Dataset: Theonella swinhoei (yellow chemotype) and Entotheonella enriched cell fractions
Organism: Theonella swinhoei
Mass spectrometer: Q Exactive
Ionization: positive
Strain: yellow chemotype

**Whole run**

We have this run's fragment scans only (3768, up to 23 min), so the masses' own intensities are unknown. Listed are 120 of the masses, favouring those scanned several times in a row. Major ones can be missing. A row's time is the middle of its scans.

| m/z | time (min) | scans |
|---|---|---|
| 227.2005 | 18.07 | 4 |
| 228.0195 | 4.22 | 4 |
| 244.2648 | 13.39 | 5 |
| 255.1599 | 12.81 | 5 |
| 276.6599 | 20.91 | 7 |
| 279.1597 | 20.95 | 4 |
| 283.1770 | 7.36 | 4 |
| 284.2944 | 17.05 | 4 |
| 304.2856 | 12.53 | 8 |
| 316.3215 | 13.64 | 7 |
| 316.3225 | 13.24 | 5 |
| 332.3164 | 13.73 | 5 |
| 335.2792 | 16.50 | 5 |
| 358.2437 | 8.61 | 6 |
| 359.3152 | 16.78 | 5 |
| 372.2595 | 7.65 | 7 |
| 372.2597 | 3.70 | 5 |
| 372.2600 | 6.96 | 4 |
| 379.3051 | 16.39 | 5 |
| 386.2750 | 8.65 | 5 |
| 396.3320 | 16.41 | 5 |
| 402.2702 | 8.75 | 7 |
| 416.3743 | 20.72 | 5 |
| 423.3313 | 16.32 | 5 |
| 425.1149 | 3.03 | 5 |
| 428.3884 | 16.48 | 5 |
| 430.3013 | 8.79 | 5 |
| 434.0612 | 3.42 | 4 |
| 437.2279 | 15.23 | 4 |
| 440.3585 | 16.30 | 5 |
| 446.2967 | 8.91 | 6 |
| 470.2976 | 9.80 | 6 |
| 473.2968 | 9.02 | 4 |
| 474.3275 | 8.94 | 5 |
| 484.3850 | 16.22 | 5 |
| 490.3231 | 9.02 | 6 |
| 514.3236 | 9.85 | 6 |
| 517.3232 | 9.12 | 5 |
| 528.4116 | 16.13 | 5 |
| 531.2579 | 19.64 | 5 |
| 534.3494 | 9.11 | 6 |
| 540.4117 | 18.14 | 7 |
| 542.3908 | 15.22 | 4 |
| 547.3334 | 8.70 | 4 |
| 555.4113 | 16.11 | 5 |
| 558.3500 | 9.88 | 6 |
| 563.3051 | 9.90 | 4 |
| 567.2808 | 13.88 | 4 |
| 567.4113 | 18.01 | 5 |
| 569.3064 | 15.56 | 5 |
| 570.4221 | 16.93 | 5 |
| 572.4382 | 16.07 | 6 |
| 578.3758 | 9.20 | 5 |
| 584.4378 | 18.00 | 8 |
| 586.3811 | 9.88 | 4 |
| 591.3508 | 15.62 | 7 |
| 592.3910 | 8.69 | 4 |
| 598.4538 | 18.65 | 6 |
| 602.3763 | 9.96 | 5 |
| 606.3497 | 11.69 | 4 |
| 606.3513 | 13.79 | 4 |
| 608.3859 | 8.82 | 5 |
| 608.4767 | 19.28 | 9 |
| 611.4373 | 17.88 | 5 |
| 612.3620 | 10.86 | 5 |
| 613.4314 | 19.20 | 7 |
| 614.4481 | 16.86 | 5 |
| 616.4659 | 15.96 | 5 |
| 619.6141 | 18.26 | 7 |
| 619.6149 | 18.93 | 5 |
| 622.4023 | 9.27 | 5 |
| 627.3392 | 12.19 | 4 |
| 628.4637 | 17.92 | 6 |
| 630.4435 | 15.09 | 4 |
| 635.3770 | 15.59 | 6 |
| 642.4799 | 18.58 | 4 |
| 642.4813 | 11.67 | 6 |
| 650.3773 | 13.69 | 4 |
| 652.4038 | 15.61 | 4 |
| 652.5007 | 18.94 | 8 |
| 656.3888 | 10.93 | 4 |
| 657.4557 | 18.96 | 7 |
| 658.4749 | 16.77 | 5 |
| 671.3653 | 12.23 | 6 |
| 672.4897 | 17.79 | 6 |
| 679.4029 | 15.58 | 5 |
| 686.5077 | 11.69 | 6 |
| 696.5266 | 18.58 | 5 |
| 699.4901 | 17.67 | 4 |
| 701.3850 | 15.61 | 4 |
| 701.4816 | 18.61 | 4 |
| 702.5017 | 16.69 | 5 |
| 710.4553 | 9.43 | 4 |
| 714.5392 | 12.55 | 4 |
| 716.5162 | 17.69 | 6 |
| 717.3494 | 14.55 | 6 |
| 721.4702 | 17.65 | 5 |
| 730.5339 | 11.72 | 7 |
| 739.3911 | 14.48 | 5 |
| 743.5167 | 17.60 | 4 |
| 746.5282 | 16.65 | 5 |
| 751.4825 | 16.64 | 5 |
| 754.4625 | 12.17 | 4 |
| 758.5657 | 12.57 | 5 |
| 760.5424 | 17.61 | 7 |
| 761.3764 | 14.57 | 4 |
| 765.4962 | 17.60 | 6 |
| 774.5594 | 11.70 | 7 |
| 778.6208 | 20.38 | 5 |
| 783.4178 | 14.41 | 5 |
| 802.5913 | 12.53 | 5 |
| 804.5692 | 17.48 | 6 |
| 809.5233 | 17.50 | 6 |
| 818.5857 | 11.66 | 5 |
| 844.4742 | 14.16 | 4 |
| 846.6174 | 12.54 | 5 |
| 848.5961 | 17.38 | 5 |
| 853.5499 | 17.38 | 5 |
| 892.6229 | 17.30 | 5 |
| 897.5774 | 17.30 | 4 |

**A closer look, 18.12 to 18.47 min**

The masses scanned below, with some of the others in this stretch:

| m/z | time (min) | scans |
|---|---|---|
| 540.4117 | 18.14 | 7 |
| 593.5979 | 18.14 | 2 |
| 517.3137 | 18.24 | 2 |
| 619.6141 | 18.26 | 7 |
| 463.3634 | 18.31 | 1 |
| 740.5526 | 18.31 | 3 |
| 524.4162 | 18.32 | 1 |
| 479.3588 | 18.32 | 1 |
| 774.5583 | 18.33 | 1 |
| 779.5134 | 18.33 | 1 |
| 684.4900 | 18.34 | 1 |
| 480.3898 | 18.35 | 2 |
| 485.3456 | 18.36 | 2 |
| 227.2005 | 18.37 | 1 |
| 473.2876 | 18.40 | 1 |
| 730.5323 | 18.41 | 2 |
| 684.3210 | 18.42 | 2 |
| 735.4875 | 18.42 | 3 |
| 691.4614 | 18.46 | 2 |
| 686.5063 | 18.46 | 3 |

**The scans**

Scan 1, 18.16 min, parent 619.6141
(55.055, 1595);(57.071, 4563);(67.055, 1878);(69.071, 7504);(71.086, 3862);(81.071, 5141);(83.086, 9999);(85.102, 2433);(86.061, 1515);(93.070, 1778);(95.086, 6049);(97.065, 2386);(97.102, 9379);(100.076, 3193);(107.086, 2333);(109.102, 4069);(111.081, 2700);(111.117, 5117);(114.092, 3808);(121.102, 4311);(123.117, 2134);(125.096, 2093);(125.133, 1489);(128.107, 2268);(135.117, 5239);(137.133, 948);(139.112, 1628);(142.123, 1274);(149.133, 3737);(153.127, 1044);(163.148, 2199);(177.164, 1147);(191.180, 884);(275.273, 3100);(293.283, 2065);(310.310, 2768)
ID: Ion formula C40H79N2O2+; adduct and structure open. (p = 0.95).
Annotated peaks:
  m/z 310.310 C20H40NO+
  m/z 293.283 C20H37O+
  m/z 275.273 C20H35+
  m/z 191.180 C14H23+
  m/z 177.164 C13H21+
  m/z 163.148 C12H19+
  m/z 153.127 C10H17O+
  m/z 149.133 C11H17+
  m/z 142.123 C8H16NO+
  m/z 139.112 C9H15O+
  m/z 137.133 C10H17+
  m/z 135.117 C10H15+
  m/z 128.107 C7H14NO+
  m/z 125.133 C9H17+
  m/z 125.096 C8H13O+
  m/z 123.117 C9H15+
  m/z 121.102 C9H13+
  m/z 114.092 C6H12NO+
  m/z 111.117 C8H15+
  m/z 111.081 C7H11O+
  m/z 109.102 C8H13+
  m/z 107.086 C8H11+
  m/z 100.076 C5H10NO+
  m/z 97.102 C7H13+
  m/z 97.065 C6H9O+
  m/z 95.086 C7H11+
  m/z 93.070 C7H9+
  m/z 86.061 C4H8NO+
  m/z 85.102 C6H13+
  m/z 83.086 C6H11+
  m/z 81.071 C6H9+
  m/z 71.086 C5H11+
  m/z 69.071 C5H9+
  m/z 67.055 C5H7+
  m/z 57.071 C4H9+
  m/z 55.055 C4H7+

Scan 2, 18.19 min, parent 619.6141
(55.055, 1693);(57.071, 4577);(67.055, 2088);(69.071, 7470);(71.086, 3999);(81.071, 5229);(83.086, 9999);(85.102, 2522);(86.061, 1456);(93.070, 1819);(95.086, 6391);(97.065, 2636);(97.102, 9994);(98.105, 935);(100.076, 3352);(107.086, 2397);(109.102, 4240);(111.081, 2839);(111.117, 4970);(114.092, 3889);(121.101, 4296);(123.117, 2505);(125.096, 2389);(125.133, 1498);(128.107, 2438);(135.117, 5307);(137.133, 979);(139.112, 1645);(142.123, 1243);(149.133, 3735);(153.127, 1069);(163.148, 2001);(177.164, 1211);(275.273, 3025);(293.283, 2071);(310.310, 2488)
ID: Ion formula C40H79N2O2+; adduct and structure open. (p = 0.95).
Annotated peaks:
  m/z 310.310 C20H40NO+
  m/z 275.273 C20H35+
  m/z 177.164 C13H21+
  m/z 163.148 C12H19+
  m/z 153.127 C10H17O+
  m/z 149.133 C11H17+
  m/z 142.123 C8H16NO+
  m/z 139.112 C9H15O+
  m/z 137.133 C10H17+
  m/z 135.117 C10H15+
  m/z 128.107 C7H14NO+
  m/z 125.133 C9H17+
  m/z 125.096 C8H13O+
  m/z 123.117 C9H15+
  m/z 121.101 C9H13+
  m/z 114.092 C6H12NO+
  m/z 111.117 C8H15+
  m/z 111.081 C7H11O+
  m/z 109.102 C8H13+
  m/z 107.086 C8H11+
  m/z 100.076 C5H10NO+
  m/z 97.102 C7H13+
  m/z 97.065 C6H9O+
  m/z 95.086 C7H11+
  m/z 93.070 C7H9+
  m/z 86.061 C4H8NO+
  m/z 85.102 C6H13+
  m/z 83.086 C6H11+
  m/z 81.071 C6H9+
  m/z 71.086 C5H11+
  m/z 69.071 C5H9+
  m/z 67.055 C5H7+
  m/z 57.071 C4H9+
  m/z 55.055 C4H7+

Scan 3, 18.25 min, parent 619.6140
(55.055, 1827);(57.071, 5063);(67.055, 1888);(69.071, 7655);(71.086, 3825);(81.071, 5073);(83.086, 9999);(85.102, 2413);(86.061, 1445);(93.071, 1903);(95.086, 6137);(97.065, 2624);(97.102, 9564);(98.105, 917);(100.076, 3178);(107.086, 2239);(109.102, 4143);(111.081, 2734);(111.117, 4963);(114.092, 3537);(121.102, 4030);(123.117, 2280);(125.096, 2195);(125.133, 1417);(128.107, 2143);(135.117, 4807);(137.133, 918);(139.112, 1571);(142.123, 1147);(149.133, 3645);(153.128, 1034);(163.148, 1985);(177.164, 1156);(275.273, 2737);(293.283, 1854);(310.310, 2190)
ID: Ion formula C40H79N2O2+; adduct and structure open. (p = 0.95).
Annotated peaks:
  m/z 310.310 C20H40NO+
  m/z 275.273 C20H35+
  m/z 177.164 C13H21+
  m/z 163.148 C12H19+
  m/z 153.128 C10H17O+
  m/z 149.133 C11H17+
  m/z 142.123 C8H16NO+
  m/z 139.112 C9H15O+
  m/z 137.133 C10H17+
  m/z 135.117 C10H15+
  m/z 128.107 C7H14NO+
  m/z 125.133 C9H17+
  m/z 125.096 C8H13O+
  m/z 123.117 C9H15+
  m/z 121.102 C9H13+
  m/z 114.092 C6H12NO+
  m/z 111.117 C8H15+
  m/z 111.081 C7H11O+
  m/z 109.102 C8H13+
  m/z 107.086 C8H11+
  m/z 100.076 C5H10NO+
  m/z 97.102 C7H13+
  m/z 97.065 C6H9O+
  m/z 95.086 C7H11+
  m/z 93.071 C7H9+
  m/z 86.061 C4H8NO+
  m/z 85.102 C6H13+
  m/z 83.086 C6H11+
  m/z 81.071 C6H9+
  m/z 71.086 C5H11+
  m/z 69.071 C5H9+
  m/z 67.055 C5H7+
  m/z 57.071 C4H9+
  m/z 55.055 C4H7+

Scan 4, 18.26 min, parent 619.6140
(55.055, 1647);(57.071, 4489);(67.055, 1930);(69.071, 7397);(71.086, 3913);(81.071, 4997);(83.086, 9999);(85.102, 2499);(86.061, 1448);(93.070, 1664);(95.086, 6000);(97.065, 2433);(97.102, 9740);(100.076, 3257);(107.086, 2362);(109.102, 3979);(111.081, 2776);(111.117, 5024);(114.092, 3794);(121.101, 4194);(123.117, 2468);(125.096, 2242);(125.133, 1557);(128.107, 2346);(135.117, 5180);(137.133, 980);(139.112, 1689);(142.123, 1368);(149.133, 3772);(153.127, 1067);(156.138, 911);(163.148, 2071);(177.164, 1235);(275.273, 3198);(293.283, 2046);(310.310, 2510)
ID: Ion formula C40H79N2O2+; adduct and structure open. (p = 0.95).
Annotated peaks:
  m/z 310.310 C20H40NO+
  m/z 293.283 C20H37O+
  m/z 275.273 C20H35+
  m/z 177.164 C13H21+
  m/z 163.148 C12H19+
  m/z 156.138 C9H18NO+
  m/z 153.127 C10H17O+
  m/z 149.133 C11H17+
  m/z 142.123 C8H16NO+
  m/z 139.112 C9H15O+
  m/z 137.133 C10H17+
  m/z 135.117 C10H15+
  m/z 128.107 C7H14NO+
  m/z 125.133 C9H17+
  m/z 125.096 C8H13O+
  m/z 123.117 C9H15+
  m/z 121.101 C9H13+
  m/z 114.092 C6H12NO+
  m/z 111.117 C8H15+
  m/z 111.081 C7H11O+
  m/z 109.102 C8H13+
  m/z 107.086 C8H11+
  m/z 100.076 C5H10NO+
  m/z 97.102 C7H13+
  m/z 97.065 C6H9O+
  m/z 95.086 C7H11+
  m/z 93.070 C7H9+
  m/z 86.061 C4H8NO+
  m/z 85.102 C6H13+
  m/z 83.086 C6H11+
  m/z 81.071 C6H9+
  m/z 71.086 C5H11+
  m/z 69.071 C5H9+
  m/z 67.055 C5H7+
  m/z 57.071 C4H9+
  m/z 55.055 C4H7+

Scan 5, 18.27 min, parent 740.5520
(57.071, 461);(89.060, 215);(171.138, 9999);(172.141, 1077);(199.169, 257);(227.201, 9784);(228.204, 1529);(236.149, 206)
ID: [M+NH4]+ of C38H74O12; probably CCCCCCCCCCCC(=O)OCCOCCOCCOCCOCCOCCOCCOCCOCCOC(=O)CCCCCCC or a near isomer. (p = 0.73). Likely class: Glycerolipids.
Annotated peaks:
  m/z 227.201 C14H27O2+
  m/z 171.138 C10H19O2+
  m/z 57.071 C4H9+

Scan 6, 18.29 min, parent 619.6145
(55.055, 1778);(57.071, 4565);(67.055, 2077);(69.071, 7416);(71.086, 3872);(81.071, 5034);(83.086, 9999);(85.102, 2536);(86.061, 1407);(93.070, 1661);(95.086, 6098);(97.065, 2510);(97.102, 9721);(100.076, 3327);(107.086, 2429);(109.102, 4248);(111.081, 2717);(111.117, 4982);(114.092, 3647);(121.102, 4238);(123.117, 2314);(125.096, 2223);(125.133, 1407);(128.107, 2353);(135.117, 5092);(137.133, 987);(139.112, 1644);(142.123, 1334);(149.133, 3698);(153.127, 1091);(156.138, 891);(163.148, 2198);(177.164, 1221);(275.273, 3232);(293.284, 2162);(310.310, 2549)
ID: Ion formula C40H79N2O2+; adduct and structure open. (p = 0.95).
Annotated peaks:
  m/z 310.310 C20H40NO+
  m/z 293.284 C20H37O+
  m/z 275.273 C20H35+
  m/z 177.164 C13H21+
  m/z 163.148 C12H19+
  m/z 156.138 C9H18NO+
  m/z 153.127 C10H17O+
  m/z 149.133 C11H17+
  m/z 142.123 C8H16NO+
  m/z 139.112 C9H15O+
  m/z 137.133 C10H17+
  m/z 135.117 C10H15+
  m/z 128.107 C7H14NO+
  m/z 125.133 C9H17+
  m/z 125.096 C8H13O+
  m/z 123.117 C9H15+
  m/z 121.102 C9H13+
  m/z 114.092 C6H12NO+
  m/z 111.117 C8H15+
  m/z 111.081 C7H11O+
  m/z 109.102 C8H13+
  m/z 107.086 C8H11+
  m/z 100.076 C5H10NO+
  m/z 97.102 C7H13+
  m/z 97.065 C6H9O+
  m/z 95.086 C7H11+
  m/z 93.070 C7H9+
  m/z 86.061 C4H8NO+
  m/z 85.102 C6H13+
  m/z 83.086 C6H11+
  m/z 81.071 C6H9+
  m/z 71.086 C5H11+
  m/z 69.071 C5H9+
  m/z 67.055 C5H7+
  m/z 57.071 C4H9+
  m/z 55.055 C4H7+

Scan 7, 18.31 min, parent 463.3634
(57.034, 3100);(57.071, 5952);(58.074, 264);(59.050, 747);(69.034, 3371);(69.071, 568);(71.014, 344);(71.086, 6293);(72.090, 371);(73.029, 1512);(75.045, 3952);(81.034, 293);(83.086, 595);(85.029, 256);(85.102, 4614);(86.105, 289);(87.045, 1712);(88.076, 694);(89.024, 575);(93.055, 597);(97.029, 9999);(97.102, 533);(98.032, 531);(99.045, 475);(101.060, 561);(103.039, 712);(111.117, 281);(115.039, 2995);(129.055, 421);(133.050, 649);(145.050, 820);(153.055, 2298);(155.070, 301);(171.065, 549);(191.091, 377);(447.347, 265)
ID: Ion formula C25H51O7+; adduct and structure open. (p = 0.95).
Annotated peaks:
  m/z 171.065 C8H11O4+
  m/z 153.055 C8H9O3+
  m/z 145.050 C6H9O4+
  m/z 133.050 C5H9O4+
  m/z 129.055 C6H9O3+
  m/z 115.039 C5H7O3+
  m/z 103.039 C4H7O3+
  m/z 101.060 C5H9O2+
  m/z 99.045 C5H7O2+
  m/z 97.102 C7H13+
  m/z 97.029 C5H5O2+
  m/z 93.055 C3H9O3+
  m/z 89.024 C3H5O3+
  m/z 87.045 C4H7O2+
  m/z 85.102 C6H13+
  m/z 83.086 C6H11+
  m/z 75.045 C3H7O2+
  m/z 73.029 C3H5O2+
  m/z 71.086 C5H11+
  m/z 69.071 C5H9+
  m/z 69.034 C4H5O+
  m/z 59.050 C3H7O+
  m/z 57.071 C4H9+
  m/z 57.034 C3H5O+

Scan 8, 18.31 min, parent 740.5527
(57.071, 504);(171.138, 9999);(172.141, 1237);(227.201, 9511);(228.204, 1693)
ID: [M+NH4]+ of C38H74O12; probably CCCCCCCCCCCC(=O)OCCOCCOCCOCCOCCOCCOCCOCCOCCOC(=O)CCCCCCC or a near isomer. (p = 0.72). Likely class: Glycerolipids.
Annotated peaks:
  m/z 227.201 C14H27O2+
  m/z 171.138 C10H19O2+
  m/z 57.071 C4H9+

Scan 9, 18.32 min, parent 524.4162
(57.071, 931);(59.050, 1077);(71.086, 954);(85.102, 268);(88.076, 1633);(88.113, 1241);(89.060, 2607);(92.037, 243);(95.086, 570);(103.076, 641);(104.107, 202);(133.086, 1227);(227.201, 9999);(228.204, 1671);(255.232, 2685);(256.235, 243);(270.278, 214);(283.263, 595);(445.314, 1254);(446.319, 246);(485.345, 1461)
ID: Ion formula probably C27H58NO8+. (p = 0.84).
Annotated peaks:
  m/z 255.232 C16H31O2+
  m/z 227.201 C14H27O2+
  m/z 103.076 C5H11O2+
  m/z 95.086 C7H11+
  m/z 88.113 C5H14N+
  m/z 88.076 C4H10NO+
  m/z 71.086 C5H11+
  m/z 59.050 C3H7O+
  m/z 57.071 C4H9+

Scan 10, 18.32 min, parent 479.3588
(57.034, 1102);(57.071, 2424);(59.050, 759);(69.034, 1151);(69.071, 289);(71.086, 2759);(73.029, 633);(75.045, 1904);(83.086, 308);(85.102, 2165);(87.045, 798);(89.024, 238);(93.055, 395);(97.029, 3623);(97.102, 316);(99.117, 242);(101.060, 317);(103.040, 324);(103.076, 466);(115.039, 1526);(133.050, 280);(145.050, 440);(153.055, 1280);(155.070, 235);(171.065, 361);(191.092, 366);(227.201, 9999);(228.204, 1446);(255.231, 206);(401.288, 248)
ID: Tentatively the lipid MGMG O-16:0 (C25H50O8, [M+H]+). (p = 0.58).
Annotated peaks:
  m/z 227.201 C14H27O2+
  m/z 153.055 C8H9O3+
  m/z 145.050 C6H9O4+
  m/z 115.039 C5H7O3+
  m/z 103.076 C5H11O2+
  m/z 97.029 C5H5O2+
  m/z 87.045 C4H7O2+
  m/z 85.102 C6H13+
  m/z 75.045 C3H7O2+
  m/z 73.029 C3H5O2+
  m/z 71.086 C5H11+
  m/z 69.034 C4H5O+
  m/z 59.050 C3H7O+
  m/z 57.071 C4H9+
  m/z 57.034 C3H5O+

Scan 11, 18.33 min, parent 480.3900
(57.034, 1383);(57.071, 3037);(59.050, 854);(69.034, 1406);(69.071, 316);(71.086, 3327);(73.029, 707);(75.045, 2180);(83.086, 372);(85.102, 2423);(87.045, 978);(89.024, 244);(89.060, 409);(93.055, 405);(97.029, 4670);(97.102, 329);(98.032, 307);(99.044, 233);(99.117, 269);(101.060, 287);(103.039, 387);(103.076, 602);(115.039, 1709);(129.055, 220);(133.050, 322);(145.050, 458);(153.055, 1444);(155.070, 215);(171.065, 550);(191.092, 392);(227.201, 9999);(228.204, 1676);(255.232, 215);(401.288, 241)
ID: Likely formula C25H50O7 ([M+NH4]+, ion C25H54NO7+). (p = 0.94).
Ranked candidates for C25H50O7 [M+NH4]+:
  sacrotride A, CCCCCCC(C)CCCCCCCCCOCC(O)COC1C(O)C(O)C(O)C1O, p=0.19
  not listed, p=0.81
Annotated peaks:
  m/z 227.201 C14H27O2+
  m/z 171.065 C8H11O4+
  m/z 153.055 C8H9O3+
  m/z 145.050 C6H9O4+
  m/z 115.039 C5H7O3+
  m/z 103.076 C5H11O2+
  m/z 97.029 C5H5O2+
  m/z 93.055 C3H9O3+
  m/z 87.045 C4H7O2+
  m/z 85.102 C6H13+
  m/z 75.045 C3H7O2+
  m/z 73.029 C3H5O2+
  m/z 71.086 C5H11+
  m/z 69.034 C4H5O+
  m/z 59.050 C3H7O+
  m/z 57.071 C4H9+
  m/z 57.034 C3H5O+

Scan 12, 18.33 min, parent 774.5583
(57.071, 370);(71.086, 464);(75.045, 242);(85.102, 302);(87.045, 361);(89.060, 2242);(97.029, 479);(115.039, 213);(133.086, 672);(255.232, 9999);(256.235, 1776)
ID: [M+NH4]+ of C38H76O14; probably CCCCCCCCCCCCCC(=O)OCCOCCOCCOCCOCCOCCOCCOCCOCCOCCOCCOCCO or a near isomer. (p = 0.70).
Annotated peaks:
  m/z 255.232 C16H31O2+
  m/z 97.029 C5H5O2+
  m/z 89.060 C4H9O2+
  m/z 71.086 C5H11+

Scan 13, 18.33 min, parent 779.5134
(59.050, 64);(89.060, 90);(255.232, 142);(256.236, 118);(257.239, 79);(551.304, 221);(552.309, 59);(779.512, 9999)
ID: Comes out with scan 12, and the two masses fit one molecule, C38H76O14, as [M+NH4]+ there and [M+Na]+ here. That would make the ion C38H76NaO14+.
Ranked candidates for C38H76O14 [M+Na]+:
  CCCCCCCCCCCCCC(=O)OCCOCCOCCOCCOCCOCCOCCOCCOCCOCCOCCOCCO, p=0.37
  not listed, p=0.63
Annotated peaks:
  m/z 779.512 C38H76NaO14+ (precursor)
  m/z 551.304 C24H48NaO12+
  m/z 255.232 C16H31O2+
  m/z 89.060 C4H9O2+
  m/z 59.050 C3H7O+

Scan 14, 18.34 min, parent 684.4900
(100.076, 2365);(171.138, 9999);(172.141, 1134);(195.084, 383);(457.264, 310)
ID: Low-mass fragments fit 100.076 C5H10NO+. Ranked ion formulas (unconfirmed): C38H70NO7S+ 0.15. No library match.

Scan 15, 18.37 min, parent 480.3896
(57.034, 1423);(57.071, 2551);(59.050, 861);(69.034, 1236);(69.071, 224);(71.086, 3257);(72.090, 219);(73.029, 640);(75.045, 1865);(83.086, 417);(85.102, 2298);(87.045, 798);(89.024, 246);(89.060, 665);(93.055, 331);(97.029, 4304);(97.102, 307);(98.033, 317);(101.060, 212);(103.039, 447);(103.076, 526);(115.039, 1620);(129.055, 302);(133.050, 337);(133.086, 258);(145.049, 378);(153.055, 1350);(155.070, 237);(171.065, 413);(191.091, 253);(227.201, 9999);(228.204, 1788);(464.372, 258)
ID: Likely formula C25H50O7 ([M+NH4]+, ion C25H54NO7+). (p = 0.94).
Ranked candidates for C25H50O7 [M+NH4]+:
  sacrotride A, CCCCCCC(C)CCCCCCCCCOCC(O)COC1C(O)C(O)C(O)C1O, p=0.19
  not listed, p=0.81
Annotated peaks:
  m/z 227.201 C14H27O2+
  m/z 171.065 C8H11O4+
  m/z 153.055 C8H9O3+
  m/z 115.039 C5H7O3+
  m/z 103.076 C5H11O2+
  m/z 103.039 C4H7O3+
  m/z 97.029 C5H5O2+
  m/z 87.045 C4H7O2+
  m/z 85.102 C6H13+
  m/z 83.086 C6H11+
  m/z 75.045 C3H7O2+
  m/z 73.029 C3H5O2+
  m/z 71.086 C5H11+
  m/z 69.034 C4H5O+
  m/z 59.050 C3H7O+
  m/z 57.071 C4H9+
  m/z 57.034 C3H5O+

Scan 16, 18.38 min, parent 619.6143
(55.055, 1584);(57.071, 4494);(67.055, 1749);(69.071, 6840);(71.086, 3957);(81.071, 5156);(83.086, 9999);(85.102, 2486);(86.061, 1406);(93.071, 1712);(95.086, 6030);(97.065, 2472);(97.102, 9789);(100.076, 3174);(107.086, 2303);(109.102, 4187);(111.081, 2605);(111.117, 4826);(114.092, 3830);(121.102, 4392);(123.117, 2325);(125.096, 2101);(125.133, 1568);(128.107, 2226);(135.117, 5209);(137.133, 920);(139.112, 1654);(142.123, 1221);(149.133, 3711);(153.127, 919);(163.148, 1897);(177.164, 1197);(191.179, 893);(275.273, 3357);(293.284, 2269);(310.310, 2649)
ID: Ion formula C40H79N2O2+; adduct and structure open. (p = 0.95).
Annotated peaks:
  m/z 310.310 C20H40NO+
  m/z 293.284 C20H37O+
  m/z 275.273 C20H35+
  m/z 191.179 C14H23+
  m/z 177.164 C13H21+
  m/z 163.148 C12H19+
  m/z 153.127 C10H17O+
  m/z 149.133 C11H17+
  m/z 142.123 C8H16NO+
  m/z 139.112 C9H15O+
  m/z 137.133 C10H17+
  m/z 135.117 C10H15+
  m/z 128.107 C7H14NO+
  m/z 125.133 C9H17+
  m/z 125.096 C8H13O+
  m/z 123.117 C9H15+
  m/z 121.102 C9H13+
  m/z 114.092 C6H12NO+
  m/z 111.117 C8H15+
  m/z 111.081 C7H11O+
  m/z 109.102 C8H13+
  m/z 107.086 C8H11+
  m/z 100.076 C5H10NO+
  m/z 97.102 C7H13+
  m/z 97.065 C6H9O+
  m/z 95.086 C7H11+
  m/z 93.071 C7H9+
  m/z 86.061 C4H8NO+
  m/z 85.102 C6H13+
  m/z 83.086 C6H11+
  m/z 81.071 C6H9+
  m/z 71.086 C5H11+
  m/z 69.071 C5H9+
  m/z 67.055 C5H7+
  m/z 57.071 C4H9+
  m/z 55.055 C4H7+

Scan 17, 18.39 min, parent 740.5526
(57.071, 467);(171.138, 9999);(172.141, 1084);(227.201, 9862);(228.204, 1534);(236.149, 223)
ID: [M+NH4]+ of C38H74O12; probably CCCCCCCCCCCC(=O)OCCOCCOCCOCCOCCOCCOCCOCCOCCOC(=O)CCCCCCC or a near isomer. (p = 0.72). Likely class: Glycerolipids.
Annotated peaks:
  m/z 227.201 C14H27O2+
  m/z 171.138 C10H19O2+
  m/z 57.071 C4H9+

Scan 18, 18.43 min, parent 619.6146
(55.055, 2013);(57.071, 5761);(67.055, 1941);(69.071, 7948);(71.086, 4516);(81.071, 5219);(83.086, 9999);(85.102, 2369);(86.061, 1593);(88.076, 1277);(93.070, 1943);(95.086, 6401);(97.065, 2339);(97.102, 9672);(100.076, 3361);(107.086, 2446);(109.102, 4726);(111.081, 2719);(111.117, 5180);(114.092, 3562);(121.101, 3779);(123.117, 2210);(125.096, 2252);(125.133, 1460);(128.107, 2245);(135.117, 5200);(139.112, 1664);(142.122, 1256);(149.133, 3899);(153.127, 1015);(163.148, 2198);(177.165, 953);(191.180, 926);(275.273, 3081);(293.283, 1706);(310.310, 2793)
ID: Ion formula C40H79N2O2+; adduct and structure open. (p = 0.95).
Annotated peaks:
  m/z 310.310 C20H40NO+
  m/z 275.273 C20H35+
  m/z 191.180 C14H23+
  m/z 177.165 C13H21+
  m/z 163.148 C12H19+
  m/z 153.127 C10H17O+
  m/z 149.133 C11H17+
  m/z 142.122 C8H16NO+
  m/z 139.112 C9H15O+
  m/z 135.117 C10H15+
  m/z 128.107 C7H14NO+
  m/z 125.133 C9H17+
  m/z 125.096 C8H13O+
  m/z 123.117 C9H15+
  m/z 121.101 C9H13+
  m/z 114.092 C6H12NO+
  m/z 111.117 C8H15+
  m/z 111.081 C7H11O+
  m/z 109.102 C8H13+
  m/z 107.086 C8H11+
  m/z 100.076 C5H10NO+
  m/z 97.102 C7H13+
  m/z 97.065 C6H9O+
  m/z 95.086 C7H11+
  m/z 93.070 C7H9+
  m/z 88.076 C4H10NO+
  m/z 86.061 C4H8NO+
  m/z 85.102 C6H13+
  m/z 83.086 C6H11+
  m/z 81.071 C6H9+
  m/z 71.086 C5H11+
  m/z 69.071 C5H9+
  m/z 67.055 C5H7+
  m/z 57.071 C4H9+
  m/z 55.055 C4H7+

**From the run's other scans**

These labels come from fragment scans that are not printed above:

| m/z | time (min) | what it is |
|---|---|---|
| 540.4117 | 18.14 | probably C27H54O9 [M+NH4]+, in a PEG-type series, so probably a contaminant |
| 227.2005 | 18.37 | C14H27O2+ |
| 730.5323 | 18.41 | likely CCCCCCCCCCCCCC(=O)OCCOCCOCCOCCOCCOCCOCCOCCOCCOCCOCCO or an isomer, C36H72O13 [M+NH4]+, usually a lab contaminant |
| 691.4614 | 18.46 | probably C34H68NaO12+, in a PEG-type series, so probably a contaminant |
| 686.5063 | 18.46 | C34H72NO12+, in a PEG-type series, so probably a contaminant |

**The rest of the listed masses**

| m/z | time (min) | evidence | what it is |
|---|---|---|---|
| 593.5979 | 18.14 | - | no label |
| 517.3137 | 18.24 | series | probably an ethoxylated polymer, in a series with steps of C2H4O |
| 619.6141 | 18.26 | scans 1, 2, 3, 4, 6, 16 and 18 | C40H79N2O2+ |
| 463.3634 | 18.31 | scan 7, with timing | probably [M+H]+ of the molecule that gives 480.3898 (C25H50O7), in a PEG-type series, so probably a contaminant |
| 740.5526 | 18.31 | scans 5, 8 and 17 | likely CCCCCCCCCCCC(=O)OCCOCCOCCOCCOCCOCCOCCOCCOCCOC(=O)CCCCCCC or an isomer, C38H74O12 [M+NH4]+, usually a lab contaminant |
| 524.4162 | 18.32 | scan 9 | tentatively C27H58NO8+, in a PEG-type series, so probably a contaminant |
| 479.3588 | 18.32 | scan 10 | tentatively MGMG O-16:0, C25H50O8 [M+H]+ |
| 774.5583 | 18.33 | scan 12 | likely CCCCCCCCCCCCCC(=O)OCCOCCOCCOCCOCCOCCOCCOCCOCCOCCOCCOCCO or an isomer, C38H76O14 [M+NH4]+, usually a lab contaminant |
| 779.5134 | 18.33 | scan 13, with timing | probably [M+Na]+ of the molecule that gives 774.5583 (C38H76O14), usually a lab contaminant |
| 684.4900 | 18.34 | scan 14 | no label |
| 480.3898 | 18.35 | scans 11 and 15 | probably C25H50O7 [M+NH4]+, in a PEG-type series, so probably a contaminant |
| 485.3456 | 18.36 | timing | probably [M+Na]+ of the molecule that gives 480.3898 (C25H50O7), in a PEG-type series, so probably a contaminant |
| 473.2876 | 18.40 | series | probably an ethoxylated polymer, in a series with steps of C2H4O |
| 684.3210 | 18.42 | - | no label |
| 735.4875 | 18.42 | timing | probably [M+Na]+ of the molecule that gives 730.5323 (C36H72O13), usually a lab contaminant |

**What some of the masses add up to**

- At 18.33 min, 2 masses probably come from one molecule, likely CCCCCCCCCCCCCC(=O)OCCOCCOCCOCCOCCOCCOCCOCCOCCOCCOCCOCCO or an isomer (C38H76O14), usually a lab contaminant: 774.5583 [M+NH4]+ and 779.5134 [M+Na]+.
- At 18.35 min, 3 masses probably come from one molecule, C25H50O7, in a PEG-type series, so probably a contaminant: 480.3898 [M+NH4]+, 463.3634 [M+H]+ and 485.3456 [M+Na]+.
- At 18.41 min, 2 masses probably come from one molecule, likely CCCCCCCCCCCCCC(=O)OCCOCCOCCOCCOCCOCCOCCOCCOCCOCCOCCO or an isomer (C36H72O13), usually a lab contaminant: 730.5323 [M+NH4]+ and 735.4875 [M+Na]+.